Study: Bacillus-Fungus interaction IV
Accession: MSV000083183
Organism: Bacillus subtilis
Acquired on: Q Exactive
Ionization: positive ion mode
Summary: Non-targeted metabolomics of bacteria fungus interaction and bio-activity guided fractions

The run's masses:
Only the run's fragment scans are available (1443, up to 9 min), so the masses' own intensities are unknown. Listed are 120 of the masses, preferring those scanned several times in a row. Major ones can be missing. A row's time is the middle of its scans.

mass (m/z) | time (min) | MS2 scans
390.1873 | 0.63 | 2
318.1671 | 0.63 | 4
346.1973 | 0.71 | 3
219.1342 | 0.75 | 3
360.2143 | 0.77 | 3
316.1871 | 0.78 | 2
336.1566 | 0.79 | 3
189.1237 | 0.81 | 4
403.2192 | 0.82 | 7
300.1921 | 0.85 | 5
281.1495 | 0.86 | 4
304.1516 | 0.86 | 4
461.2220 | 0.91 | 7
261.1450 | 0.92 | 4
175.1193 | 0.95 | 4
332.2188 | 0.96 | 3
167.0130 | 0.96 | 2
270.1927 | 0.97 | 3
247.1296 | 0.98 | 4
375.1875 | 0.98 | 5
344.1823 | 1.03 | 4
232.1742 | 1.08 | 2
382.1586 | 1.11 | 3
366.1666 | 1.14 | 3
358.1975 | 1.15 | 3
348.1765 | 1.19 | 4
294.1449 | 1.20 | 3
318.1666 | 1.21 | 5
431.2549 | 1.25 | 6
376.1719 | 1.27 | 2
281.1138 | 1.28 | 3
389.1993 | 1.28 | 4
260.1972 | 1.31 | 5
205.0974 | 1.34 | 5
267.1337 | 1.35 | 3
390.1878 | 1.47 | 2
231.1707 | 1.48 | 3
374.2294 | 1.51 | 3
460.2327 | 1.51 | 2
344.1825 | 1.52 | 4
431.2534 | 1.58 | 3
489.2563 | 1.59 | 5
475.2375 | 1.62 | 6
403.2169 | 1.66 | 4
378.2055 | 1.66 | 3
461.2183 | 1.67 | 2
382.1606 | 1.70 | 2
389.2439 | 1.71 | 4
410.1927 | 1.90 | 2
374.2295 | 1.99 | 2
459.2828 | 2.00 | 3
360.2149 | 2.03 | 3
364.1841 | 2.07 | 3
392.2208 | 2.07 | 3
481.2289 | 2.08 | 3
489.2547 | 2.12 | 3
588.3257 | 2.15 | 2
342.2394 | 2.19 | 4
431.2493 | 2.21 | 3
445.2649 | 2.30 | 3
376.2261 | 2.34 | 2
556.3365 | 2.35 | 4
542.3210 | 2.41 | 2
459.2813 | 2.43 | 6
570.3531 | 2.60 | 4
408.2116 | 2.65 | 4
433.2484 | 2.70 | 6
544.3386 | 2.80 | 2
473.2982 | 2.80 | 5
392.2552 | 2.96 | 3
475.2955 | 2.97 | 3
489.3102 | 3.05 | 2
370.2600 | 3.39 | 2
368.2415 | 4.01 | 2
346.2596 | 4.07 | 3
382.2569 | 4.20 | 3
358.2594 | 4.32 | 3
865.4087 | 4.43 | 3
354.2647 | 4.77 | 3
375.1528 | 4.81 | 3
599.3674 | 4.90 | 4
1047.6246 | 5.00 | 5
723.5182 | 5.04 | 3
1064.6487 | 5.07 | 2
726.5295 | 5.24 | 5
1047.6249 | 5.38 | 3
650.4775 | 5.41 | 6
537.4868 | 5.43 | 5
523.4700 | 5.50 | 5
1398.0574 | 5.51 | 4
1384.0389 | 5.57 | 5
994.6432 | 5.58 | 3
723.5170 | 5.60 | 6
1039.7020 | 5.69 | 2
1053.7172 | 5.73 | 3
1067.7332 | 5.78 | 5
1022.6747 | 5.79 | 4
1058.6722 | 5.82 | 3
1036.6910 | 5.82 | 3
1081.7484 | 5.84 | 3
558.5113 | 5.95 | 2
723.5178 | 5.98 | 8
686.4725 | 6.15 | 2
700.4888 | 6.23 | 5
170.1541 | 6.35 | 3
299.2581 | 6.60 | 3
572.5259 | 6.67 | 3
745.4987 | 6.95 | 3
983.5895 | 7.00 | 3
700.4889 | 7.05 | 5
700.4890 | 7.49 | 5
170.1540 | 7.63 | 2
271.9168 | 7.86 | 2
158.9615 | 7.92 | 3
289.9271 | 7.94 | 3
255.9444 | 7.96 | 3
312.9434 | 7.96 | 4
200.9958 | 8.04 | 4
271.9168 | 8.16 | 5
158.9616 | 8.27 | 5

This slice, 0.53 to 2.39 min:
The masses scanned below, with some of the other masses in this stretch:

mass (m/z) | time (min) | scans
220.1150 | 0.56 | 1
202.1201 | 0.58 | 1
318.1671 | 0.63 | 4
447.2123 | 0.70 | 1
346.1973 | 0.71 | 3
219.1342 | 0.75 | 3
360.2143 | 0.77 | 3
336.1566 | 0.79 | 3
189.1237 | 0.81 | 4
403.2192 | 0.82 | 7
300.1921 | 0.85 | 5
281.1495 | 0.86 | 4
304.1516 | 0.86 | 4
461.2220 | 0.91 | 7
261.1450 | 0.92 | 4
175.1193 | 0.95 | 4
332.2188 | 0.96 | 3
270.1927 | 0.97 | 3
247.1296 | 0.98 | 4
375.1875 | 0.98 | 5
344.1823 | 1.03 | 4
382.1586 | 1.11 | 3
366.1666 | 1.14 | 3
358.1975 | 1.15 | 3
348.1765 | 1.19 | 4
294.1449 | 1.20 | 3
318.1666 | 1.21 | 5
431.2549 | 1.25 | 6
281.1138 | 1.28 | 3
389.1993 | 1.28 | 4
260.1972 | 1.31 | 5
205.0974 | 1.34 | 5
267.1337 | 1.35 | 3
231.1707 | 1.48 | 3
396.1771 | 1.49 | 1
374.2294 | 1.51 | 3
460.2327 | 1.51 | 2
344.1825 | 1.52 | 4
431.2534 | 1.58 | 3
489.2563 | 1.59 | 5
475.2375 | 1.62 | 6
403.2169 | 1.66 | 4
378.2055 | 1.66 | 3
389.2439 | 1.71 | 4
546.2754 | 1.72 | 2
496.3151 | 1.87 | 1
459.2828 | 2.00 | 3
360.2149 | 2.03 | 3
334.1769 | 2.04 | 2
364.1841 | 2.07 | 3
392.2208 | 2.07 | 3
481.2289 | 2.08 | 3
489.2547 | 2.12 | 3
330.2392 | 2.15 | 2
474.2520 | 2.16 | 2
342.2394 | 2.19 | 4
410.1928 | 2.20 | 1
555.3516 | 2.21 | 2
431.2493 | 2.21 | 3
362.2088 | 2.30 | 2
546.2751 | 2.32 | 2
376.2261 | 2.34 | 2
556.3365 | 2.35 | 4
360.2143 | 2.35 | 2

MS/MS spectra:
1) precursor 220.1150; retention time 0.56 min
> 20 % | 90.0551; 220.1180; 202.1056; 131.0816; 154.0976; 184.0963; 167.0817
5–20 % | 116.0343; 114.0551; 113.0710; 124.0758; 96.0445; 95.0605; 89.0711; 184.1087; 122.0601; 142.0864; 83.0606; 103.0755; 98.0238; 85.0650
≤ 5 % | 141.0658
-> Precursor loses H2O to 202.1056. Small ions: 113.0710 C5H9N2O+, 95.0605 C5H7N2+.

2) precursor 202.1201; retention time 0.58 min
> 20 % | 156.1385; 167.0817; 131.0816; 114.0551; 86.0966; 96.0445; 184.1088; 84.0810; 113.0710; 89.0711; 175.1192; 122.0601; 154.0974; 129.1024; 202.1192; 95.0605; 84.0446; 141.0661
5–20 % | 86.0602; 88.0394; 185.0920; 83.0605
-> Best ion formula, uncertain: C8H16N3O3+. Estimated probability 0.63.
Annotated peaks:
  83.0605 = C4H7N2+
  84.0446 = C4H6NO+
  84.0810 = C5H10N+
  86.0602 = C4H8NO+
  86.0966 = C5H12N+
  88.0394 = C3H6NO2+
  89.0711 = C3H9N2O+
  95.0605 = C5H7N2+
  96.0445 = C5H6NO+
  113.0710 = C5H9N2O+ (C3H7NO2 lost)
  114.0551 = C5H8NO2+ (C3H8N2O lost)
  122.0601 = C7H8NO+
  129.1024 = C6H13N2O+ (C2H3NO2 lost)
  131.0816 = C5H11N2O2+ (C3H5NO lost)
  141.0661 = C6H9N2O2+ (C2H7NO lost)
  154.0974 = C7H12N3O+ (CH4O2 lost)
  167.0817 = C8H11N2O2+ (H2O + NH3 lost)
  184.1088 = C8H14N3O2+ (H2O lost)
  185.0920 = C8H13N2O3+ (NH3 lost)
  202.1192 = precursor

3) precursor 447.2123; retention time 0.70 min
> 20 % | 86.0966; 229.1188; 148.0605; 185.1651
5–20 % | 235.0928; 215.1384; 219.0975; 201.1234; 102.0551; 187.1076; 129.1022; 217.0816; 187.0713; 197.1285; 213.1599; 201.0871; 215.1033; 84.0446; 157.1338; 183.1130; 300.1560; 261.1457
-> Candidate ion formulas, none certain: C23H31N2O7+, score 0.21. Small ions: 157.1338 C8H17N2O+, 129.1022 C6H13N2O+, 102.0551 C4H8NO2+, 86.0966 C5H12N+, 84.0446 C4H6NO+. Often a marker: 86.0966 (leucine or isoleucine immonium); isomers are possible.

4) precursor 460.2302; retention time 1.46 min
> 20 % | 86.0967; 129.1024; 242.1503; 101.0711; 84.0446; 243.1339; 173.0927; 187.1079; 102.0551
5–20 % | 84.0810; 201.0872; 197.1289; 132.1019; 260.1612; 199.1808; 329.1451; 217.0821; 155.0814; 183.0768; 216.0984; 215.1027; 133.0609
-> Candidate ion formulas, none certain: C20H34N3O9+, score 0.24; C21H38N3O4S2+, score 0.18. Small ions: 173.0927 C7H13N2O3+, 132.1019 C6H14NO2+, 129.1024 C6H13N2O+, 102.0551 C4H8NO2+, 101.0711 C4H9N2O+, 86.0967 C5H12N+, 84.0810 C5H10N+, 84.0446 C4H6NO+. Often a marker: 86.0967 (leucine or isoleucine immonium), 84.0810 (lysine or pipecolate immonium), 84.0446 (glutamate or glutamine fragment); isomers are possible.

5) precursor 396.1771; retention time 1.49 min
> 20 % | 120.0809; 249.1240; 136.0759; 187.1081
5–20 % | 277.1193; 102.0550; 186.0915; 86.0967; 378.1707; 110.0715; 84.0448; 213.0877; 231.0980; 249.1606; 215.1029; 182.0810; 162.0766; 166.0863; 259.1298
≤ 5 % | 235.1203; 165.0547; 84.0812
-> [M+H]+ of C18H25N3O7; a weak lead is Phe-Glu-Thr, CC(O)C(NC(=O)C(CCC(=O)O)NC(=O)C(N)Cc1ccccc1)C(=O)O or something close to it. Estimated probability 0.52.
Possible structures for C18H25N3O7 [M+H]+ (probability):
  Phe-Glu-Thr, CC(O)C(NC(=O)C(CCC(=O)O)NC(=O)C(N)Cc1ccccc1)C(=O)O (0.40)
  Glu-Phe-Thr, CC(O)C(NC(=O)C(Cc1ccccc1)NC(=O)C(N)CCC(=O)O)C(=O)O (0.20)
  none of these (0.40)
Annotated peaks:
  84.0448 = C4H6NO+
  84.0812 = C5H10N+
  86.0967 = C5H12N+
  102.0550 = C4H8NO2+
  110.0715 = C5H8N3+
  120.0809 = C8H10N+
  136.0759 = C8H10NO+
  162.0766 = C6H12NO4+
  165.0547 = C9H9O3+
  166.0863 = C9H12NO2+
  182.0810 = C9H12NO3+
  186.0915 = C12H12NO+
  187.1081 = C8H15N2O3+
  213.0877 = C9H13N2O4+
  215.1029 = C9H15N2O4+
  231.0980 = C9H15N2O5+
  249.1240 = C13H17N2O3+
  249.1606 = C14H21N2O2+
  259.1298 = C11H19N2O5+
  277.1193 = C14H17N2O4+

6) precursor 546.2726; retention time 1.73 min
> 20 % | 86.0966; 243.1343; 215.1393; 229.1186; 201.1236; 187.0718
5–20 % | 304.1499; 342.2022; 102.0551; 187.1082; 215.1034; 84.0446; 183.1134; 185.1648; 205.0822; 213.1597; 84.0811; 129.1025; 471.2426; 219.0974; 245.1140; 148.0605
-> Small ions: 129.1025 C6H13N2O+, 102.0551 C4H8NO2+, 86.0966 C5H12N+, 84.0811 C5H10N+, 84.0446 C4H6NO+. Often a marker: 86.0966 (leucine or isoleucine immonium); isomers are possible.

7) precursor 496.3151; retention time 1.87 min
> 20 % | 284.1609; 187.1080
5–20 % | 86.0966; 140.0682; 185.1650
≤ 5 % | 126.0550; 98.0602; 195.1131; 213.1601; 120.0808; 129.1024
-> Candidate ion formulas, none certain: C27H43N3NaO4+, score 0.17. Small ions: 86.0966 C5H12N+.

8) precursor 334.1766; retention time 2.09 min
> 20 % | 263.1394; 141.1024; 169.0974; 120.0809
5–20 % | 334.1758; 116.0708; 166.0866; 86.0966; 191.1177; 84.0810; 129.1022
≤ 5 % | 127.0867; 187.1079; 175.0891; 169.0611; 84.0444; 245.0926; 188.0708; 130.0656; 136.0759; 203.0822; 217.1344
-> [M+H]+ of C17H23N3O4; probably Ala-Pro-Phe, CC(N)C(=O)N1CCCC1C(=O)NC(Cc1ccccc1)C(=O)O or a near isomer. Estimated probability 0.74.
Annotated peaks:
  84.0810 = C5H10N+
  86.0966 = C5H12N+
  116.0708 = C5H10NO2+
  120.0809 = C8H10N+
  127.0867 = C6H11N2O+
  129.1022 = C6H13N2O+
  141.1024 = C7H13N2O+
  166.0866 = C9H12NO2+
  169.0974 = C8H13N2O2+
  187.1079 = C8H15N2O3+
  191.1177 = C11H15N2O+
  263.1394 = C14H19N2O3+ (C3H5NO lost)
  334.1758 = precursor

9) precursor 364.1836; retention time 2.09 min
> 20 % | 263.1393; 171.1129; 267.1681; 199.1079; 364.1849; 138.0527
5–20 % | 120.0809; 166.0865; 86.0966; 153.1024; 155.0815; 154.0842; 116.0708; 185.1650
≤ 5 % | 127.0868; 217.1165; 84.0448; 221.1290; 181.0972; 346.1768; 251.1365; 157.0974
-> Small ions: 171.1129 C8H15N2O2+, 155.0815 C7H11N2O2+, 153.1024 C8H13N2O+, 120.0809 C8H10N+, 116.0708 C5H10NO2+, 86.0966 C5H12N+. Often a marker: 120.0809 (phenylalanine immonium); isomers are possible.

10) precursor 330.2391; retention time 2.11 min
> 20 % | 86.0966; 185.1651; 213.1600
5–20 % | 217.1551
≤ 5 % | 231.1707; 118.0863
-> [M+H]+ of C16H31N3O4; a weak lead is Ile-Val-Val, CCC(C)C(N)C(=O)NC(C(=O)NC(C(=O)O)C(C)C)C(C)C or something close to it. Estimated probability 0.52.
Possible structures for C16H31N3O4 [M+H]+ (probability):
  Ile-Val-Val, CCC(C)C(N)C(=O)NC(C(=O)NC(C(=O)O)C(C)C)C(C)C (0.22)
  Leu-Val-Val, CC(C)CC(N)C(=O)NC(C(=O)NC(C(=O)O)C(C)C)C(C)C (0.19)
  Val-Leu-Val, CC(C)CC(NC(=O)C(N)C(C)C)C(=O)NC(C(=O)O)C(C)C (0.03)
  none of these (0.56)
Annotated peaks:
  86.0966 = C5H12N+
  185.1651 = C10H21N2O+
  213.1600 = C11H21N2O2+
  217.1551 = C10H21N2O3+

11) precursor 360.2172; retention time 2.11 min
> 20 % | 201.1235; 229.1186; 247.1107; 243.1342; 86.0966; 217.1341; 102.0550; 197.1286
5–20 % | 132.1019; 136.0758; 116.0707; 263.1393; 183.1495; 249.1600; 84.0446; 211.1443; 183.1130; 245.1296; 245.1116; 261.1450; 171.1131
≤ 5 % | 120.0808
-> Best ion formula, uncertain: C21H30NO4+. The call may need more than this one scan. Much of the strong signal is not assigned to this ion.

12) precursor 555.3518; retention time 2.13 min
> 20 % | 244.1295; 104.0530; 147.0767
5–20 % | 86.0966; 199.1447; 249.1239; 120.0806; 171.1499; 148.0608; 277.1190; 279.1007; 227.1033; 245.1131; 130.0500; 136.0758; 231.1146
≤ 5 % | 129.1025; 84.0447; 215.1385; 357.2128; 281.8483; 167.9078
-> Best ion formula, uncertain: C26H47N6O7+. This ion alone may not settle the call. Estimated probability 0.68.
Annotated peaks:
  84.0447 = C4H6NO+
  86.0966 = C5H12N+
  120.0806 = C8H10N+
  129.1025 = C6H13N2O+
  130.0500 = C5H8NO3+
  136.0758 = C8H10NO+
  147.0767 = C5H11N2O3+
  148.0608 = C5H10NO4+
  171.1499 = C9H19N2O+
  199.1447 = C10H19N2O2+
  215.1385 = C10H19N2O3+
  244.1295 = C10H18N3O4+
  245.1131 = C10H17N2O5+
  249.1239 = C13H17N2O3+

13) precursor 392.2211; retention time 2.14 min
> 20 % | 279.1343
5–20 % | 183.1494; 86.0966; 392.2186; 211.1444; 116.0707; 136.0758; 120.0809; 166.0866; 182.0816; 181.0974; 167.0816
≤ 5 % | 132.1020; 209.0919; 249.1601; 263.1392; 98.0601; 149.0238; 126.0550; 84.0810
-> C20H30N3O5+; most likely C20H29N3O5 as [M+H]+. No structure assigned. Estimated probability 0.74.
Annotated peaks:
  86.0966 = C5H12N+
  116.0707 = C5H10NO2+
  120.0809 = C8H10N+
  132.1020 = C6H14NO2+
  136.0758 = C8H10NO+
  166.0866 = C9H12NO2+
  167.0816 = C8H11N2O2+
  181.0974 = C9H13N2O2+
  182.0816 = C9H12NO3+
  183.1494 = C10H19N2O+
  209.0919 = C10H13N2O3+
  211.1444 = C11H19N2O2+
  279.1343 = C14H19N2O4+
  392.2186 = precursor

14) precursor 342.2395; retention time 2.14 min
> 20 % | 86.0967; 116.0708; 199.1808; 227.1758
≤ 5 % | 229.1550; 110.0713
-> [M+H]+ of C17H31N3O4; a weak lead is Ile-Ile-Pro, CCC(C)C(N)C(=O)NC(C(=O)N1CCCC1C(=O)O)C(C)CC or something close to it. Estimated probability 0.53. Class: Carboxylic acids and derivatives.
Possible structures for C17H31N3O4 [M+H]+ (probability):
  Ile-Ile-Pro, CCC(C)C(N)C(=O)NC(C(=O)N1CCCC1C(=O)O)C(C)CC (0.25)
  Ile-Leu-Pro, CCC(C)C(N)C(=O)NC(CC(C)C)C(=O)N1CCCC1C(=O)O (0.08)
  Leu-Ile-Pro, CCC(C)C(NC(=O)C(N)CC(C)C)C(=O)N1CCCC1C(=O)O (0.05)
  Leu-Leu-Pro, CC(C)CC(N)C(=O)NC(CC(C)C)C(=O)N1CCCC1C(=O)O (0.05)
  none of these (0.57)
Annotated peaks:
  86.0967 = C5H12N+
  116.0708 = C5H10NO2+
  199.1808 = C11H23N2O+
  227.1758 = C12H23N2O2+

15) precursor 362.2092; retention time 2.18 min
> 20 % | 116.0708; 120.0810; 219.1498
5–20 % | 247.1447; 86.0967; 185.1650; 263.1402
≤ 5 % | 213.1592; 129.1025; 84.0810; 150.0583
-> [M+H]+ of C19H27N3O4; a weak lead is Phe-Val-Pro, CC(C)C(NC(=O)C(N)Cc1ccccc1)C(=O)N1CCCC1C(=O)O or something close to it. Estimated probability 0.51.
Possible structures for C19H27N3O4 [M+H]+ (probability):
  Phe-Val-Pro, CC(C)C(NC(=O)C(N)Cc1ccccc1)C(=O)N1CCCC1C(=O)O (0.09)
  Val-Phe-Pro, CC(C)C(N)C(=O)NC(Cc1ccccc1)C(=O)N1CCCC1C(=O)O (0.07)
  none of these (0.84)
Annotated peaks:
  86.0967 = C5H12N+
  116.0708 = C5H10NO2+
  120.0810 = C8H10N+
  185.1650 = C10H21N2O+
  213.1592 = C11H21N2O2+
  219.1498 = C13H19N2O+
  247.1447 = C14H19N2O2+
  263.1402 = C14H19N2O3+ (C5H9NO lost)

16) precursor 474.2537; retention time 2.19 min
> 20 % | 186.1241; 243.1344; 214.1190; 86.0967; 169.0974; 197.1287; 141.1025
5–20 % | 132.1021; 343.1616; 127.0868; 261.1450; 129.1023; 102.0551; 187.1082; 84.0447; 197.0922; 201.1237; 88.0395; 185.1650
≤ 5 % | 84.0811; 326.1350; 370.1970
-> Small ions: 169.0974 C8H13N2O2+, 141.1025 C7H13N2O+, 132.1021 C6H14NO2+, 129.1023 C6H13N2O+, 127.0868 C6H11N2O+, 102.0551 C4H8NO2+, 88.0395 C3H6NO2+, 86.0967 C5H12N+, 84.0447 C4H6NO+. Often a marker: 86.0967 (leucine or isoleucine immonium); isomers are possible.

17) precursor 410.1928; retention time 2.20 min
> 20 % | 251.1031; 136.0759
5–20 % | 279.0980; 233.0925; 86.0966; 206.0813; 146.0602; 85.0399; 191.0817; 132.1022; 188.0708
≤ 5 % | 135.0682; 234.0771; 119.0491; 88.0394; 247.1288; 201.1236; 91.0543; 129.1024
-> C19H28N3O7+; most likely C19H27N3O7 as [M+H]+. No structure assigned. Estimated probability 1.00.
Possible structures for C19H27N3O7 [M+H]+ (probability):
  Asp-Tyr-Leu, CC(C)CC(NC(=O)C(Cc1ccc(O)cc1)NC(=O)C(N)CC(=O)O)C(=O)O (0.27)
  Asp-Tyr-Ile, CCC(C)C(NC(=O)C(Cc1ccc(O)cc1)NC(=O)C(N)CC(=O)O)C(=O)O (0.17)
  none of these (0.56)
Annotated peaks:
  85.0399 = C3H5N2O+
  86.0966 = C5H12N+
  132.1022 = C6H14NO2+
  136.0759 = C8H10NO+
  146.0602 = C9H8NO+
  188.0708 = C11H10NO2+
  191.0817 = C10H11N2O2+
  206.0813 = C11H12NO3+
  233.0925 = C12H13N2O3+
  251.1031 = C12H15N2O4+
  279.0980 = C13H15N2O5+

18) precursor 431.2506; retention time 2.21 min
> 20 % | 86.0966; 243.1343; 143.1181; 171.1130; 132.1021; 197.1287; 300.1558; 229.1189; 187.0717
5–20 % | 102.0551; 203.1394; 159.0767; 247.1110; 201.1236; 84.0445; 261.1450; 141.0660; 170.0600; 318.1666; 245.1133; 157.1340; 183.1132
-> C19H35N4O7+; most likely C19H34N4O7 as [M+H]+. No structure assigned. Estimated probability 0.90.
Annotated peaks:
  84.0445 = C4H6NO+
  86.0966 = C5H12N+
  102.0551 = C4H8NO2+
  132.1021 = C6H14NO2+
  141.0660 = C6H9N2O2+
  143.1181 = C7H15N2O+
  157.1340 = C8H17N2O+
  159.0767 = C6H11N2O3+
  170.0600 = C11H8NO+
  171.1130 = C8H15N2O2+
  183.1132 = C9H15N2O2+
  187.0717 = C7H11N2O4+
  197.1287 = C10H17N2O2+
  201.1236 = C9H17N2O3+
  203.1394 = C9H19N2O3+
  229.1189 = C10H17N2O4+
  243.1343 = C11H19N2O4+
  245.1133 = C10H17N2O5+
  261.1450 = C11H21N2O5+
  300.1558 = C13H22N3O5+
  318.1666 = C13H24N3O6+

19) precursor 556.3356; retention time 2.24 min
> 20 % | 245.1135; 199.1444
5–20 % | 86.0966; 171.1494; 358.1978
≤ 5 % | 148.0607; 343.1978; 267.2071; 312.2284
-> C26H46N5O8+; most likely C26H45N5O8 as [M+H]+. No structure assigned. Estimated probability 0.79. Class: Polypeptides.
Annotated peaks:
  86.0966 = C5H12N+
  171.1494 = C9H19N2O+
  199.1444 = C10H19N2O2+
  245.1135 = C10H17N2O5+
  358.1978 = C16H28N3O6+

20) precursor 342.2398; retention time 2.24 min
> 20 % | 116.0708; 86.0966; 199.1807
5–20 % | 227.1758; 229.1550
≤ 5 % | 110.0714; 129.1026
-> [M+H]+ of C17H31N3O4; a weak lead is Ile-Ile-Pro, CCC(C)C(N)C(=O)NC(C(=O)N1CCCC1C(=O)O)C(C)CC or something close to it. Estimated probability 0.52. Class: Carboxylic acids and derivatives.
Possible structures for C17H31N3O4 [M+H]+ (probability):
  Ile-Ile-Pro, CCC(C)C(N)C(=O)NC(C(=O)N1CCCC1C(=O)O)C(C)CC (0.25)
  Ile-Leu-Pro, CCC(C)C(N)C(=O)NC(CC(C)C)C(=O)N1CCCC1C(=O)O (0.08)
  Leu-Ile-Pro, CCC(C)C(NC(=O)C(N)CC(C)C)C(=O)N1CCCC1C(=O)O (0.05)
  Leu-Leu-Pro, CC(C)CC(N)C(=O)NC(CC(C)C)C(=O)N1CCCC1C(=O)O (0.05)
  none of these (0.57)
Annotated peaks:
  86.0966 = C5H12N+
  110.0714 = C5H8N3+
  116.0708 = C5H10NO2+
  199.1807 = C11H23N2O+
  227.1758 = C12H23N2O2+
  229.1550 = C11H21N2O3+

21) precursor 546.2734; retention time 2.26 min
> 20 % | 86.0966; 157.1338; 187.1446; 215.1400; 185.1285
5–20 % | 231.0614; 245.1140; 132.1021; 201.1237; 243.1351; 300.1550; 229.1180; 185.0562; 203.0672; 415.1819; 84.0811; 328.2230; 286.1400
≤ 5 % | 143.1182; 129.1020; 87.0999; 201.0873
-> Small ions: 157.1338 C8H17N2O+, 132.1021 C6H14NO2+, 86.0966 C5H12N+, 84.0811 C5H10N+. Often a marker: 86.0966 (leucine or isoleucine immonium); isomers are possible.

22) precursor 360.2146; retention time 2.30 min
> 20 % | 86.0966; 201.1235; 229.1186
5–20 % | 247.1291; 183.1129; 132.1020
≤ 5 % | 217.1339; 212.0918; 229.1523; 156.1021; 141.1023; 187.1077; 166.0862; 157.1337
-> C16H30N3O6+; most likely C16H29N3O6 as [M+H]+. No structure assigned. Estimated probability 1.00.
Possible structures for C16H29N3O6 [M+H]+ (probability):
  Ile-Asp-Ile, CCC(C)C(N)C(=O)NC(CC(=O)O)C(=O)NC(C(=O)O)C(C)CC (0.13)
  Leu-Asp-Ile, CCC(C)C(NC(=O)C(CC(=O)O)NC(=O)C(N)CC(C)C)C(=O)O (0.08)
  Ile-Asp-Leu, CCC(C)C(N)C(=O)NC(CC(=O)O)C(=O)NC(CC(C)C)C(=O)O (0.06)
  Leu-Asp-Leu, CC(C)CC(N)C(=O)NC(CC(=O)O)C(=O)NC(CC(C)C)C(=O)O (0.06)
  none of these (0.67)
Annotated peaks:
  86.0966 = C5H12N+
  132.1020 = C6H14NO2+
  183.1129 = C9H15N2O2+
  201.1235 = C9H17N2O3+
  217.1339 = C13H17N2O+
  229.1186 = C10H17N2O4+
  247.1291 = C10H19N2O5+

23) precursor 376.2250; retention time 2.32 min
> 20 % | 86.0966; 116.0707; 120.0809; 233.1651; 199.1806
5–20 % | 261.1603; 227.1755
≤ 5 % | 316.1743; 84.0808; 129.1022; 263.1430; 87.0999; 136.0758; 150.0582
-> [M+H]+ of C20H29N3O4; a weak lead is Leu-Phe-Pro, CC(C)CC(N)C(=O)NC(Cc1ccccc1)C(=O)N1CCCC1C(=O)O or something close to it. Estimated probability 0.52. Class: Carboxylic acids and derivatives.
Possible structures for C20H29N3O4 [M+H]+ (probability):
  Leu-Phe-Pro, CC(C)CC(N)C(=O)NC(Cc1ccccc1)C(=O)N1CCCC1C(=O)O (0.25)
  Ile-Phe-Pro, CCC(C)C(N)C(=O)NC(Cc1ccccc1)C(=O)N1CCCC1C(=O)O (0.09)
  Phe-Leu-Pro, CC(C)CC(NC(=O)C(N)Cc1ccccc1)C(=O)N1CCCC1C(=O)O (0.04)
  Phe-Ile-Pro, CCC(C)C(NC(=O)C(N)Cc1ccccc1)C(=O)N1CCCC1C(=O)O (0.04)
  none of these (0.58)
Annotated peaks:
  84.0808 = C5H10N+
  86.0966 = C5H12N+
  116.0707 = C5H10NO2+
  120.0809 = C8H10N+
  199.1806 = C11H23N2O+
  227.1755 = C12H23N2O2+
  233.1651 = C14H21N2O+
  261.1603 = C15H21N2O2+

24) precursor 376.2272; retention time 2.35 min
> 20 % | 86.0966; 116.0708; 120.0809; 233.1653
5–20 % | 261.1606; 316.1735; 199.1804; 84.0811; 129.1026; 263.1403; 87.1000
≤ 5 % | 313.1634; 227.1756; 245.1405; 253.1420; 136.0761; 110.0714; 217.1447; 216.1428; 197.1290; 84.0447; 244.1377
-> Candidate ion formulas, none certain: C17H34N3O4S+, score 0.19. Small ions: 129.1026 C6H13N2O+, 120.0809 C8H10N+, 116.0708 C5H10NO2+, 86.0966 C5H12N+, 84.0811 C5H10N+. Often a marker: 120.0809 (phenylalanine immonium), 86.0966 (leucine or isoleucine immonium); isomers are possible.

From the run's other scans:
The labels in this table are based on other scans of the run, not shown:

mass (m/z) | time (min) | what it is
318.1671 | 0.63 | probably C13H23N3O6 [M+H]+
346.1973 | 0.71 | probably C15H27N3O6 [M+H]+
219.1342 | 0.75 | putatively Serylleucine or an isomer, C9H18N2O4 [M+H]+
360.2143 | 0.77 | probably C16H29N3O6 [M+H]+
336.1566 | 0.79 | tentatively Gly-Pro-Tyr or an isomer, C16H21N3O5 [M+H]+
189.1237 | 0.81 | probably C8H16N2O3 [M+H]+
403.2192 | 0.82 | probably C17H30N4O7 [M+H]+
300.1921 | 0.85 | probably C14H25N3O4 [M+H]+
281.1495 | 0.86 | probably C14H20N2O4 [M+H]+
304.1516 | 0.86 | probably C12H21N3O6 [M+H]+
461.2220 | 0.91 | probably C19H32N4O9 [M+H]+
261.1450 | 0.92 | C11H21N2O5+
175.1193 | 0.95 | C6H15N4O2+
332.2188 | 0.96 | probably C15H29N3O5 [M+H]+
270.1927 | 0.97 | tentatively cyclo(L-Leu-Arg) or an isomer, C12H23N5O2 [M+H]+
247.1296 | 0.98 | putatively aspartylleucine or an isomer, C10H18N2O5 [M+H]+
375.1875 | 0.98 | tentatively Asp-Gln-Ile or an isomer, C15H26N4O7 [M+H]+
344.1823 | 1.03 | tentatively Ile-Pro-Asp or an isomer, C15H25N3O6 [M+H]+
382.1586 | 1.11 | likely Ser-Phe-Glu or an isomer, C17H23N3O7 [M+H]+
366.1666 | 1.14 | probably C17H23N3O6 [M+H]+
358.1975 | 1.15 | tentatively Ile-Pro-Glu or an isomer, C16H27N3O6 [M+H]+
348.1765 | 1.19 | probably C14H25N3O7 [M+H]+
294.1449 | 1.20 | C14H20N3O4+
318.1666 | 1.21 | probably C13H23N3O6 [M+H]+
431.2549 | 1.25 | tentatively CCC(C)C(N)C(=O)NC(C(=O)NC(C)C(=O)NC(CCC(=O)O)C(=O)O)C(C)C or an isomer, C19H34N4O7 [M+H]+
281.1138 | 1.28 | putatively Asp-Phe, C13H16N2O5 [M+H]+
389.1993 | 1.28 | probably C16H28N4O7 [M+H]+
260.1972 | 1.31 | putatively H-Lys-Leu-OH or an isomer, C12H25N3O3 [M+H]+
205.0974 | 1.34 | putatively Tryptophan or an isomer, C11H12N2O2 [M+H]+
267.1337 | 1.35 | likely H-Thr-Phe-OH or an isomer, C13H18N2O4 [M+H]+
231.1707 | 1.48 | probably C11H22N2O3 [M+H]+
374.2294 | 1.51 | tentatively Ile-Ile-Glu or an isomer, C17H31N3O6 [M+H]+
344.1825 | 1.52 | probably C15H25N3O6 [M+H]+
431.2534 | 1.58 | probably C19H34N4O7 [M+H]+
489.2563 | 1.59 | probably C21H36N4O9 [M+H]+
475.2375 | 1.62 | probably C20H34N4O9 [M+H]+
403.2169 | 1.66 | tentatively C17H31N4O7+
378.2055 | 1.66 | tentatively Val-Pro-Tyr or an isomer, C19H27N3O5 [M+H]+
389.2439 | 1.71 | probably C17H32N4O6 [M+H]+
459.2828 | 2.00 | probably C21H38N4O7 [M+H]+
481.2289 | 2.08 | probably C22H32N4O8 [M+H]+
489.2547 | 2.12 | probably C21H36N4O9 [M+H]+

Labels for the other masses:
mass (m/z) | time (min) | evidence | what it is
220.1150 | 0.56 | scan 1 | no label
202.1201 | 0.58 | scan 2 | tentatively C8H16N3O3+
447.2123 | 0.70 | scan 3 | no label
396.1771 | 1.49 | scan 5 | tentatively Phe-Glu-Thr or an isomer, C18H25N3O7 [M+H]+
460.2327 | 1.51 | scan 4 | no label
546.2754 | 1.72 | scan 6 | no label
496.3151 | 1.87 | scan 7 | no label
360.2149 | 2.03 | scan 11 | tentatively C21H30NO4+ (the spectrum may be mixed)
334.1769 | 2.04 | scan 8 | likely Ala-Pro-Phe or an isomer, C17H23N3O4 [M+H]+
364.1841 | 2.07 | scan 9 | no label
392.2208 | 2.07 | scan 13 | probably C20H29N3O5 [M+H]+
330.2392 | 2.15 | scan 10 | tentatively Ile-Val-Val or an isomer, C16H31N3O4 [M+H]+
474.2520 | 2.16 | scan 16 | no label
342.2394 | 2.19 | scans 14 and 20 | tentatively Ile-Ile-Pro or an isomer, C17H31N3O4 [M+H]+
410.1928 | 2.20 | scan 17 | probably C19H27N3O7 [M+H]+
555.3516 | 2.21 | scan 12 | tentatively C26H47N6O7+
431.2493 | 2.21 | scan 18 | probably C19H34N4O7 [M+H]+
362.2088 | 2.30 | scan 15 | tentatively Phe-Val-Pro or an isomer, C19H27N3O4 [M+H]+
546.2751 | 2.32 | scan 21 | no label
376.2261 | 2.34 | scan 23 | tentatively Leu-Phe-Pro or an isomer, C20H29N3O4 [M+H]+
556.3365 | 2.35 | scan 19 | probably C26H45N5O8 [M+H]+
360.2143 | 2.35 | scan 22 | probably C16H29N3O6 [M+H]+